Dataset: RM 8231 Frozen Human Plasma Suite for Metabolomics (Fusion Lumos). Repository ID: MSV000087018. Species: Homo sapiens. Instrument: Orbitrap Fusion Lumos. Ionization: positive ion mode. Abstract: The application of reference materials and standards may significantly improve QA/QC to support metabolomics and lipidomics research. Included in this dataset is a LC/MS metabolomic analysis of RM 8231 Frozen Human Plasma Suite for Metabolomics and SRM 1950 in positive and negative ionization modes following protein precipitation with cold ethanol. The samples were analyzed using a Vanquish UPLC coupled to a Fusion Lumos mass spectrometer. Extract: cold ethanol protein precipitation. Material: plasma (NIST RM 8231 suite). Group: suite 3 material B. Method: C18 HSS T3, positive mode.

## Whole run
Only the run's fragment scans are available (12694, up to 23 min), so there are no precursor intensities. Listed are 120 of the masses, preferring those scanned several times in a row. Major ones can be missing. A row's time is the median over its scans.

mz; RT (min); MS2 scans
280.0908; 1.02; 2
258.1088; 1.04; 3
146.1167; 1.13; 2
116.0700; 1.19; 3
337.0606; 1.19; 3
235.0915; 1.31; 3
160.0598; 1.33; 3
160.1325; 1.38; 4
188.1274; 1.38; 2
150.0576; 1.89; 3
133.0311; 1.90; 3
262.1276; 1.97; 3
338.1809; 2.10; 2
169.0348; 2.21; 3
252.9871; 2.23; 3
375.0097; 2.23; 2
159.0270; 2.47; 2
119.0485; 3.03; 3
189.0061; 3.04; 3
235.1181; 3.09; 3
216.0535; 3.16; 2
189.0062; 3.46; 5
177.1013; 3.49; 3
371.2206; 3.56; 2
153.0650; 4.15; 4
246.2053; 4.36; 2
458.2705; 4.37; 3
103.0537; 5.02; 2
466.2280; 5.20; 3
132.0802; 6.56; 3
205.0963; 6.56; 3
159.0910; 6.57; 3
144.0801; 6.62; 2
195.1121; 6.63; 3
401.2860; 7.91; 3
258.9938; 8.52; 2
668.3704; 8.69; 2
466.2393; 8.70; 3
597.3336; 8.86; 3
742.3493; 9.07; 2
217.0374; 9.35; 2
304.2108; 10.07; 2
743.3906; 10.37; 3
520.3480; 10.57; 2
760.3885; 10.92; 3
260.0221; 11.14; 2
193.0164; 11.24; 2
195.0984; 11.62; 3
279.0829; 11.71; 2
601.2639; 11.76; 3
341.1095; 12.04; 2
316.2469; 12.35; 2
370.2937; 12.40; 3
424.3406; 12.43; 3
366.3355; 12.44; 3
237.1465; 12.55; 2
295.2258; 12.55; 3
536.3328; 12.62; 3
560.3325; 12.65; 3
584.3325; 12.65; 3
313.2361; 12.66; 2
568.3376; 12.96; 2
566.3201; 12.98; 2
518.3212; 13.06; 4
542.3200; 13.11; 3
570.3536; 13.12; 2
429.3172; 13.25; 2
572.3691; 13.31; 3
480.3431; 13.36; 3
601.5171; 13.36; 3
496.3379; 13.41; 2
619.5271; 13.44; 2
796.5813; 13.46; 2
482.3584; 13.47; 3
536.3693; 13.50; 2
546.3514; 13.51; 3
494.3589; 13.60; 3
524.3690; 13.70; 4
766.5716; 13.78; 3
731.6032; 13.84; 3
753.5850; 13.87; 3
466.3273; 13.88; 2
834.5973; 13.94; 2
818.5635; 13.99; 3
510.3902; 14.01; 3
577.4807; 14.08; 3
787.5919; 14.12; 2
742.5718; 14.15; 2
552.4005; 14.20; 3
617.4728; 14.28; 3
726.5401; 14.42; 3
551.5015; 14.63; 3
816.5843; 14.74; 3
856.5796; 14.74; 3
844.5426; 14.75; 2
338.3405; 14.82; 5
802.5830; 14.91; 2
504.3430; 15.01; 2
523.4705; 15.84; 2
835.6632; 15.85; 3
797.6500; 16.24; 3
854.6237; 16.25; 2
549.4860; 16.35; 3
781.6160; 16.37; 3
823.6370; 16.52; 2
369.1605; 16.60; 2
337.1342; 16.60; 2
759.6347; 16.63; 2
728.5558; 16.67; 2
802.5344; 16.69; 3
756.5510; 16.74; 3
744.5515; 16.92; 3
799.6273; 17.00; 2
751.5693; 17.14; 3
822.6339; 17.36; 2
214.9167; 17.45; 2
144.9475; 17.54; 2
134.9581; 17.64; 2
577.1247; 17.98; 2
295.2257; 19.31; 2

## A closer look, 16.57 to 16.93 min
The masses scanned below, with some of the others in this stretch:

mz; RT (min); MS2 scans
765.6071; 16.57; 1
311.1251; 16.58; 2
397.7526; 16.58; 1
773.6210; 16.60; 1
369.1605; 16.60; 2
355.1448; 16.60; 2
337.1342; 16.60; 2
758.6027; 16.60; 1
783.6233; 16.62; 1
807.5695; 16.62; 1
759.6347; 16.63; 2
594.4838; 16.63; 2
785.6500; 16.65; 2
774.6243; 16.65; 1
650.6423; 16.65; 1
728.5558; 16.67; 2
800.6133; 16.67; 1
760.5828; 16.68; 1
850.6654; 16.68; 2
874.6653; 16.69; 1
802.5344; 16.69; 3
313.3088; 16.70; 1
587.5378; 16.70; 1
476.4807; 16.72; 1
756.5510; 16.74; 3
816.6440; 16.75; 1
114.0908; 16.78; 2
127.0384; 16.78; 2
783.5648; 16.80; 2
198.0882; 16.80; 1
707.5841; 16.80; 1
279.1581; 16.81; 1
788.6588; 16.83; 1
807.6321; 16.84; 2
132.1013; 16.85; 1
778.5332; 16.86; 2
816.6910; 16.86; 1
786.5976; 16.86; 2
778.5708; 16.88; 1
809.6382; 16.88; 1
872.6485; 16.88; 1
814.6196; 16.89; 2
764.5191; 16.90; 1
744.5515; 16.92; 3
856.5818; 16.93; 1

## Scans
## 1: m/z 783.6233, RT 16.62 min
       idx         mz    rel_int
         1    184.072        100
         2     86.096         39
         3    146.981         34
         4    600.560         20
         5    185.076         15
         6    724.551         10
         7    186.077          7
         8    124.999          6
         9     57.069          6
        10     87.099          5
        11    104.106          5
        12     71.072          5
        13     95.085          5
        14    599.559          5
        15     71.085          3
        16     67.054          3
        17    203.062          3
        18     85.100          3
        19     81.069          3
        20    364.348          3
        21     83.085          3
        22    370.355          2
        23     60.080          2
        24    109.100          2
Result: Ion formula probably C43H87N2NaO6P+. The selected precursor is its M+2 isotope peak.

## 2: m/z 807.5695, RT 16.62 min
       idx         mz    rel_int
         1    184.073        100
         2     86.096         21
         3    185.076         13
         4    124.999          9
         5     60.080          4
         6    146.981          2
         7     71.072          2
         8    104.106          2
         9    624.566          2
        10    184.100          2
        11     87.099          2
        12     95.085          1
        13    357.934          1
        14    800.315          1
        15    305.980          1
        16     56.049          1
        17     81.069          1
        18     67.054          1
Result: Likely the lipid PC 38:6 (C46H80NO8P, [M+H]+). The selected precursor is its M+1 isotope peak.

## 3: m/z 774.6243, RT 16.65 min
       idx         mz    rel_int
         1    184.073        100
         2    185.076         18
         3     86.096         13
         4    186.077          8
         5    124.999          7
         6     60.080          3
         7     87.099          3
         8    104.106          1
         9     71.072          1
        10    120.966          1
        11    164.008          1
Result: A weak lead: PC O-36:2, C44H86NO7P, [M+H]+. The selected precursor is its M+2 isotope peak.

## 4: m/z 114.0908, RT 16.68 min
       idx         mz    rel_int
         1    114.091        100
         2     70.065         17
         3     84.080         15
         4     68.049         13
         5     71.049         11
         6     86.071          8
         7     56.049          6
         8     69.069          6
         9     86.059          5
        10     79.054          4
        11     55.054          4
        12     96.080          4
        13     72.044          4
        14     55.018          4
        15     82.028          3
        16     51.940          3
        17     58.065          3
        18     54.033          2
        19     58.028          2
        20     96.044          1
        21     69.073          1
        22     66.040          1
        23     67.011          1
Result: Likely formula C6H11NO ([M+H]+, ion C6H12NO+).
Structure candidates for C6H11NO [M+H]+, most likely first:
  Caprolactam, OC1=NCCCCC1: 0.33
  2-imino-4-methylpentanal, CC(C)CC(=N)C=O: 0.05
  2-iminohexanal, CCCCC(=N)C=O: 0.05
  other: 0.57
Annotated peaks:
  54.033 C3H4N+ (C3H8O lost)
  55.018 C3H3O+ (C3H9N lost)
  55.054 C4H7+ (C2H5NO lost)
  56.049 C3H6N+ (C3H6O lost)
  58.028 C2H4NO+ (C4H8 lost)
  58.065 C3H8N+ (C3H4O lost)
  68.049 C4H6N+ (C2H6O lost)
  69.069 C5H9+ (CH3NO lost)
  70.065 C4H8N+ (C2H4O lost)
  71.049 C4H7O+ (C2H5N lost)
  72.044 C3H6NO+ (C3H6 lost)
  79.054 C6H7+ (H2O + NH3 lost)
  84.080 C5H10N+ (CH2O lost)
  86.059 C4H8NO+ (C2H4 lost)
  96.080 C6H10N+ (H2O lost)
  114.091 precursor

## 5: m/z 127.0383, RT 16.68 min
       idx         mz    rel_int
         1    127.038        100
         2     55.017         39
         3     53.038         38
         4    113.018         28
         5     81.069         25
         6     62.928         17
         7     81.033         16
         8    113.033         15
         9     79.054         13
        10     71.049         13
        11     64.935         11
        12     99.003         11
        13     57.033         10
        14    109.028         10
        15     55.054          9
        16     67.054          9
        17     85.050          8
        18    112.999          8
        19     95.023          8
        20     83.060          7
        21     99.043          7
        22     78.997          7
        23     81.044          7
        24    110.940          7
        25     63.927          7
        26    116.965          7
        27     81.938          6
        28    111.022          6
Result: Composition C6H7O3+; not identified further.

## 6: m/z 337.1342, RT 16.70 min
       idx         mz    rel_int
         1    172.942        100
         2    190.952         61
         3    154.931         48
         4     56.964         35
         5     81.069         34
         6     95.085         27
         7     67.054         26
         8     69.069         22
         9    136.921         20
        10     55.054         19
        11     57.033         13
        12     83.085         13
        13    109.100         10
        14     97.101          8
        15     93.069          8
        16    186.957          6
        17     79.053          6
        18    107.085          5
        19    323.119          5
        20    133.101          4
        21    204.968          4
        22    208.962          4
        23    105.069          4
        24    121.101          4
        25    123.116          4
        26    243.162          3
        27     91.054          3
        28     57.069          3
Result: Small ions: 109.100 C8H13+, 107.085 C8H11+, 97.101 C7H13+, 95.085 C7H11+, 93.069 C7H9+, 83.085 C6H11+, 81.069 C6H9+, 79.053 C6H7+, 69.069 C5H9+, 67.054 C5H7+, 57.033 C3H5O+, 55.054 C4H7+. No formula scored well. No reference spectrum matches.

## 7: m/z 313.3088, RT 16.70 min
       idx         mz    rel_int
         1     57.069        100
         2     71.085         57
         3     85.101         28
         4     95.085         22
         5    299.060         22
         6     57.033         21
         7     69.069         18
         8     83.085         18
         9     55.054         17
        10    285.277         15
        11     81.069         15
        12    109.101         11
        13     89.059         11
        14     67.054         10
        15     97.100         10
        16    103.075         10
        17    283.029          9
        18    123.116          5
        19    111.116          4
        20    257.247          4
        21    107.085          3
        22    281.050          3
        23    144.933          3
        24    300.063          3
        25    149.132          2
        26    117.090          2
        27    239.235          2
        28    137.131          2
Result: Likely formula C20H40O2 ([M+H]+, ion C20H41O2+). Class: Fatty Acyls.
Annotated peaks:
  55.054 C4H7+
  57.033 C3H5O+
  57.069 C4H9+
  67.054 C5H7+
  69.069 C5H9+
  71.085 C5H11+
  81.069 C6H9+
  83.085 C6H11+
  85.101 C6H13+
  95.085 C7H11+
  97.100 C7H13+
  103.075 C5H11O2+
  109.101 C8H13+
  111.116 C8H15+
  123.116 C9H15+
  285.277 C18H37O2+ (C2H4 lost)

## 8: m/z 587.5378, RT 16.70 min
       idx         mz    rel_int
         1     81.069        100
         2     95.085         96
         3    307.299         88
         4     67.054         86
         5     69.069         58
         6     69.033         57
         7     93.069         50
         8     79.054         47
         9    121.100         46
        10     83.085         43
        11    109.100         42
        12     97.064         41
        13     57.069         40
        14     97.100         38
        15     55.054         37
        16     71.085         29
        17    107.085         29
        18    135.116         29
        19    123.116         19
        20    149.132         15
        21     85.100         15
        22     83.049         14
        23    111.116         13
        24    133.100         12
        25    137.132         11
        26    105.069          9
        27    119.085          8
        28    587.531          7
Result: Likely formula C39H70O3 ([M+H]+, ion C39H71O3+).
Structure candidates for C39H70O3 [M+H]+, most likely first:
  2-[(Z)-octadec-9-enoyl]-4-oxohenicos-12-enal, CCCCCCCCC=CCCCCCCCC(=O)CC(C=O)C(=O)CCCCCCCC=CCCCCCCCC: 0.07
  CCCCCC=CCC=CCCCCCCCC(=O)OCCCC(=O)CCCCCCCC=CCCCCCCCC (in silico): 0.06
  CCCCCC=CCC=CCCCCCCCCC(O)CCOC(=O)CCCCCCCC=CCC=CCCCCC: 0.04
  other: 0.83
Annotated peaks:
  55.054 C4H7+
  57.069 C4H9+
  67.054 C5H7+
  69.033 C4H5O+
  69.069 C5H9+
  71.085 C5H11+
  79.054 C6H7+
  81.069 C6H9+
  83.049 C5H7O+
  83.085 C6H11+
  85.100 C6H13+
  93.069 C7H9+
  95.085 C7H11+
  97.064 C6H9O+
  97.100 C7H13+
  105.069 C8H9+
  107.085 C8H11+
  109.100 C8H13+
  111.116 C8H15+
  119.085 C9H11+
  121.100 C9H13+
  123.116 C9H15+
  133.100 C10H13+
  135.116 C10H15+
  137.132 C10H17+
  149.132 C11H17+
  587.531 precursor

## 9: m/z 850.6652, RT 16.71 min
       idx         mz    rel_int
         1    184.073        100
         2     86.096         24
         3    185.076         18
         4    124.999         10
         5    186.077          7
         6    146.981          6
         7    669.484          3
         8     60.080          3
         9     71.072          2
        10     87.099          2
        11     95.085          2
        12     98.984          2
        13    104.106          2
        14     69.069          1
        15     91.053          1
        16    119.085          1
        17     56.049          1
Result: Likely the lipid PC O-42:5 (C50H92NO7P, [M+H]+).
Annotated peaks:
  86.096 C5H12N+
  124.999 C2H6O4P+
  184.073 C5H15NO4P+

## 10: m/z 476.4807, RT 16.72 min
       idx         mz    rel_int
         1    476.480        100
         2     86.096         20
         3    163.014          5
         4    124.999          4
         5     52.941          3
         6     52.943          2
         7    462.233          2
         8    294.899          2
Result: Small ions: 86.096 C5H12N+. Often a marker: 86.096 (leucine or isoleucine immonium); isomers are possible. Formula candidates: C32H62NO+ 0.31. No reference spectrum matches.

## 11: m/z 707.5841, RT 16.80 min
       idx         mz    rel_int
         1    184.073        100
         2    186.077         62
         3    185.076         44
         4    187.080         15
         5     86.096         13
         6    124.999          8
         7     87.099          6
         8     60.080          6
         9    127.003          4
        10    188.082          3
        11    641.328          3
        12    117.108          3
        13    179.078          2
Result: Small ions: 86.096 C5H12N+, 60.080 C3H10N+. No formula scored well. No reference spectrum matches.

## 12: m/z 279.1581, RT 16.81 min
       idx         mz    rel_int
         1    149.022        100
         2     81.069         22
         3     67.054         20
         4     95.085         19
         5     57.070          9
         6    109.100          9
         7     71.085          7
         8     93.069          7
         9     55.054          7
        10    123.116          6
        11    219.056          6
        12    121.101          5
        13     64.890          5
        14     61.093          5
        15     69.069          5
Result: Likely formula C16H22O4 ([M+H]+, ion C16H23O4+). Class: Benzene and substituted derivatives.
Annotated peaks:
  55.054 C4H7+
  57.070 C4H9+
  67.054 C5H7+
  69.069 C5H9+
  71.085 C5H11+
  81.069 C6H9+
  93.069 C7H9+
  95.085 C7H11+
  109.100 C8H13+
  121.101 C9H13+
  123.116 C9H15+
  149.022 C8H5O3+

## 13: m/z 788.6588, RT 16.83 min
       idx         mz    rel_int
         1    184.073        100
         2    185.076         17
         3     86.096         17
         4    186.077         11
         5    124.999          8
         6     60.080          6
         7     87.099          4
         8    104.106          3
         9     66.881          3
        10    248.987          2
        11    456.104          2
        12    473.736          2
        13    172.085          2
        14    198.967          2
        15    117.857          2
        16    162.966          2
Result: Small ions: 86.096 C5H12N+, 60.080 C3H10N+. No formula scored well. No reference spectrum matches.

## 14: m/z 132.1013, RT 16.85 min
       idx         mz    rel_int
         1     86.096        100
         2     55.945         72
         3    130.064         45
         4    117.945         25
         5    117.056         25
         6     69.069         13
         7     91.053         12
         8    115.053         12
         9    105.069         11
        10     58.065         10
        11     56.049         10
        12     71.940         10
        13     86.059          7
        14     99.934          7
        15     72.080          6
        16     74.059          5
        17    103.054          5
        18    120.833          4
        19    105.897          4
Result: Likely formula C6H13NO2 ([M+H]+, ion C6H14NO2+). Much of the strong signal is not assigned to this ion.

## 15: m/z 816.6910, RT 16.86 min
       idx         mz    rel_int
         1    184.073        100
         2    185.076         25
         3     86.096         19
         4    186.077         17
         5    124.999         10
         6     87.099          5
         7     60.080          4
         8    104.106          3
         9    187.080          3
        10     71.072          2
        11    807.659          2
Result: Ion formula probably C46H95N3O6P+. Another ion of the same compound would help confirm this.
Annotated peaks:
  60.080 C3H10N+
  86.096 C5H12N+
  124.999 C2H6O4P+
  184.073 C5H15NO4P+

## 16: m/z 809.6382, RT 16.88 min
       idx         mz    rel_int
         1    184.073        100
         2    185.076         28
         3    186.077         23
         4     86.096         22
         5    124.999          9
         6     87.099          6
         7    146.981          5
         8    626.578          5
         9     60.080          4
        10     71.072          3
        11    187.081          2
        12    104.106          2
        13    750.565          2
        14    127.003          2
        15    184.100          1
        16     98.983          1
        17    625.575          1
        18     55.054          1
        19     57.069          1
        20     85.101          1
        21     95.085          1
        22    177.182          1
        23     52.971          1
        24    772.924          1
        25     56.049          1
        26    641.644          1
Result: Ion formula probably C45H89N2NaO6P+. The selected precursor is its M+2 isotope peak.

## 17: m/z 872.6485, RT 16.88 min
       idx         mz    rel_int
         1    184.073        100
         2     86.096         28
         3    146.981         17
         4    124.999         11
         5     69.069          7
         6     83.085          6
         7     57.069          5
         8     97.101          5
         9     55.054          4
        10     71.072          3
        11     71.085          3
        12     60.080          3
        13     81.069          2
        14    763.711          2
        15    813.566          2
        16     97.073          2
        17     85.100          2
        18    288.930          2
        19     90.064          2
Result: Ion formula probably C50H92NNaO7P+. Another ion of the same compound would help confirm this.
Annotated peaks:
  57.069 C4H9+
  69.069 C5H9+
  83.085 C6H11+
  86.096 C5H12N+
  97.101 C7H13+
  146.981 C2H5NaO4P+

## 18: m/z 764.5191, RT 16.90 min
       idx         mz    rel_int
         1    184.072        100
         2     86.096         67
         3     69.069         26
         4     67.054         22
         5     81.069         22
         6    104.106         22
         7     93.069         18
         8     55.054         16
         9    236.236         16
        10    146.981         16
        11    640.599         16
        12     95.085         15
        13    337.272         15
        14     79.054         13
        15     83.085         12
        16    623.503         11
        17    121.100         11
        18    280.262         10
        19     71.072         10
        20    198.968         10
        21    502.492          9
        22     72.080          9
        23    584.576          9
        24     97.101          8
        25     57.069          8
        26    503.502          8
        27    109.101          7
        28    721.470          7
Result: Ion formula probably C43H75NO8P+. Class: Glycerophospholipids.
Annotated peaks:
  55.054 C4H7+
  57.069 C4H9+
  67.054 C5H7+
  69.069 C5H9+
  72.080 C4H10N+
  79.054 C6H7+
  81.069 C6H9+
  83.085 C6H11+
  86.096 C5H12N+
  93.069 C7H9+
  95.085 C7H11+
  97.101 C7H13+
  104.106 C5H14NO+
  109.101 C8H13+
  121.100 C9H13+
  184.072 C5H15NO4P+
  236.236 C16H30N+
  280.262 C18H34NO+
  337.272 C21H37O3+

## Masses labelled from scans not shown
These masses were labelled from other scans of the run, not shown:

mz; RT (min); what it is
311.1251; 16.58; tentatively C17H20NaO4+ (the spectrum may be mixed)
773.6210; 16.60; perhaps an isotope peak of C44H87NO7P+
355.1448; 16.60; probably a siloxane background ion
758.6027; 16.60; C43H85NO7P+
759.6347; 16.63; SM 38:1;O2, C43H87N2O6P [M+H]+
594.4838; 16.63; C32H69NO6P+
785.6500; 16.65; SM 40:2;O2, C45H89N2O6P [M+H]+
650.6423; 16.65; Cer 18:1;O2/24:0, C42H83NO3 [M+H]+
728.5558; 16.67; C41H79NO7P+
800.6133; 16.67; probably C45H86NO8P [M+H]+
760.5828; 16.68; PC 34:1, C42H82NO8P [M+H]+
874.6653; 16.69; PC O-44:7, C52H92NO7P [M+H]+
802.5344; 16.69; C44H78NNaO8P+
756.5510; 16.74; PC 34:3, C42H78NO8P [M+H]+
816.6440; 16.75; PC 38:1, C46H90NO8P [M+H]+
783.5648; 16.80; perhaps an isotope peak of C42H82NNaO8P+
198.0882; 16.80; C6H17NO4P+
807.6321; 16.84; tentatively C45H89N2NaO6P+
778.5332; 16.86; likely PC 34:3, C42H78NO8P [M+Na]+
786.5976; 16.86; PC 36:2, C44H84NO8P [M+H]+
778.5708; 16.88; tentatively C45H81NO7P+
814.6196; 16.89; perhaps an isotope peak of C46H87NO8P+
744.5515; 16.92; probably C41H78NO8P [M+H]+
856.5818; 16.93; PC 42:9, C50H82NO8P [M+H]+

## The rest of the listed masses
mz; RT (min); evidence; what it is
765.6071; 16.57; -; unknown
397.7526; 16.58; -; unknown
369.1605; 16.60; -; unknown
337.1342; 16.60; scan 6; unknown
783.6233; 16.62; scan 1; perhaps an isotope peak of C43H87N2NaO6P+
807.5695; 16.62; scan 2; perhaps an isotope peak of C46H81NO8P+
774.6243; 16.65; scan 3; perhaps an isotope peak of C44H87NO7P+
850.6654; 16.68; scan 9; likely PC O-42:5, C50H92NO7P [M+H]+
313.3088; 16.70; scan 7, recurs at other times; probably C20H40O2 [M+H]+ (perhaps background, or a peak's tail)
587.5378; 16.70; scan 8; probably C39H70O3 [M+H]+
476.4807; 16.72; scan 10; unknown
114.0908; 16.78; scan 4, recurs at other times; probably C6H11NO [M+H]+ (perhaps background, or a peak's tail)
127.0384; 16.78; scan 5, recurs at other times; probably C6H7O3+ (perhaps background, or a peak's tail)
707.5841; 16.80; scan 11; unknown
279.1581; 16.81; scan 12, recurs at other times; probably C16H22O4 [M+H]+ (perhaps background, or a peak's tail)
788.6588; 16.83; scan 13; unknown
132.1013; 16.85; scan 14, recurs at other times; probably C6H13NO2 [M+H]+ (the spectrum may be mixed) (perhaps background, or a peak's tail)
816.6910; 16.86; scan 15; tentatively C46H95N3O6P+
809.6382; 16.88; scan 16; perhaps an isotope peak of C45H89N2NaO6P+
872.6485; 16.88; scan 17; tentatively C50H92NNaO7P+
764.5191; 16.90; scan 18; tentatively C43H75NO8P+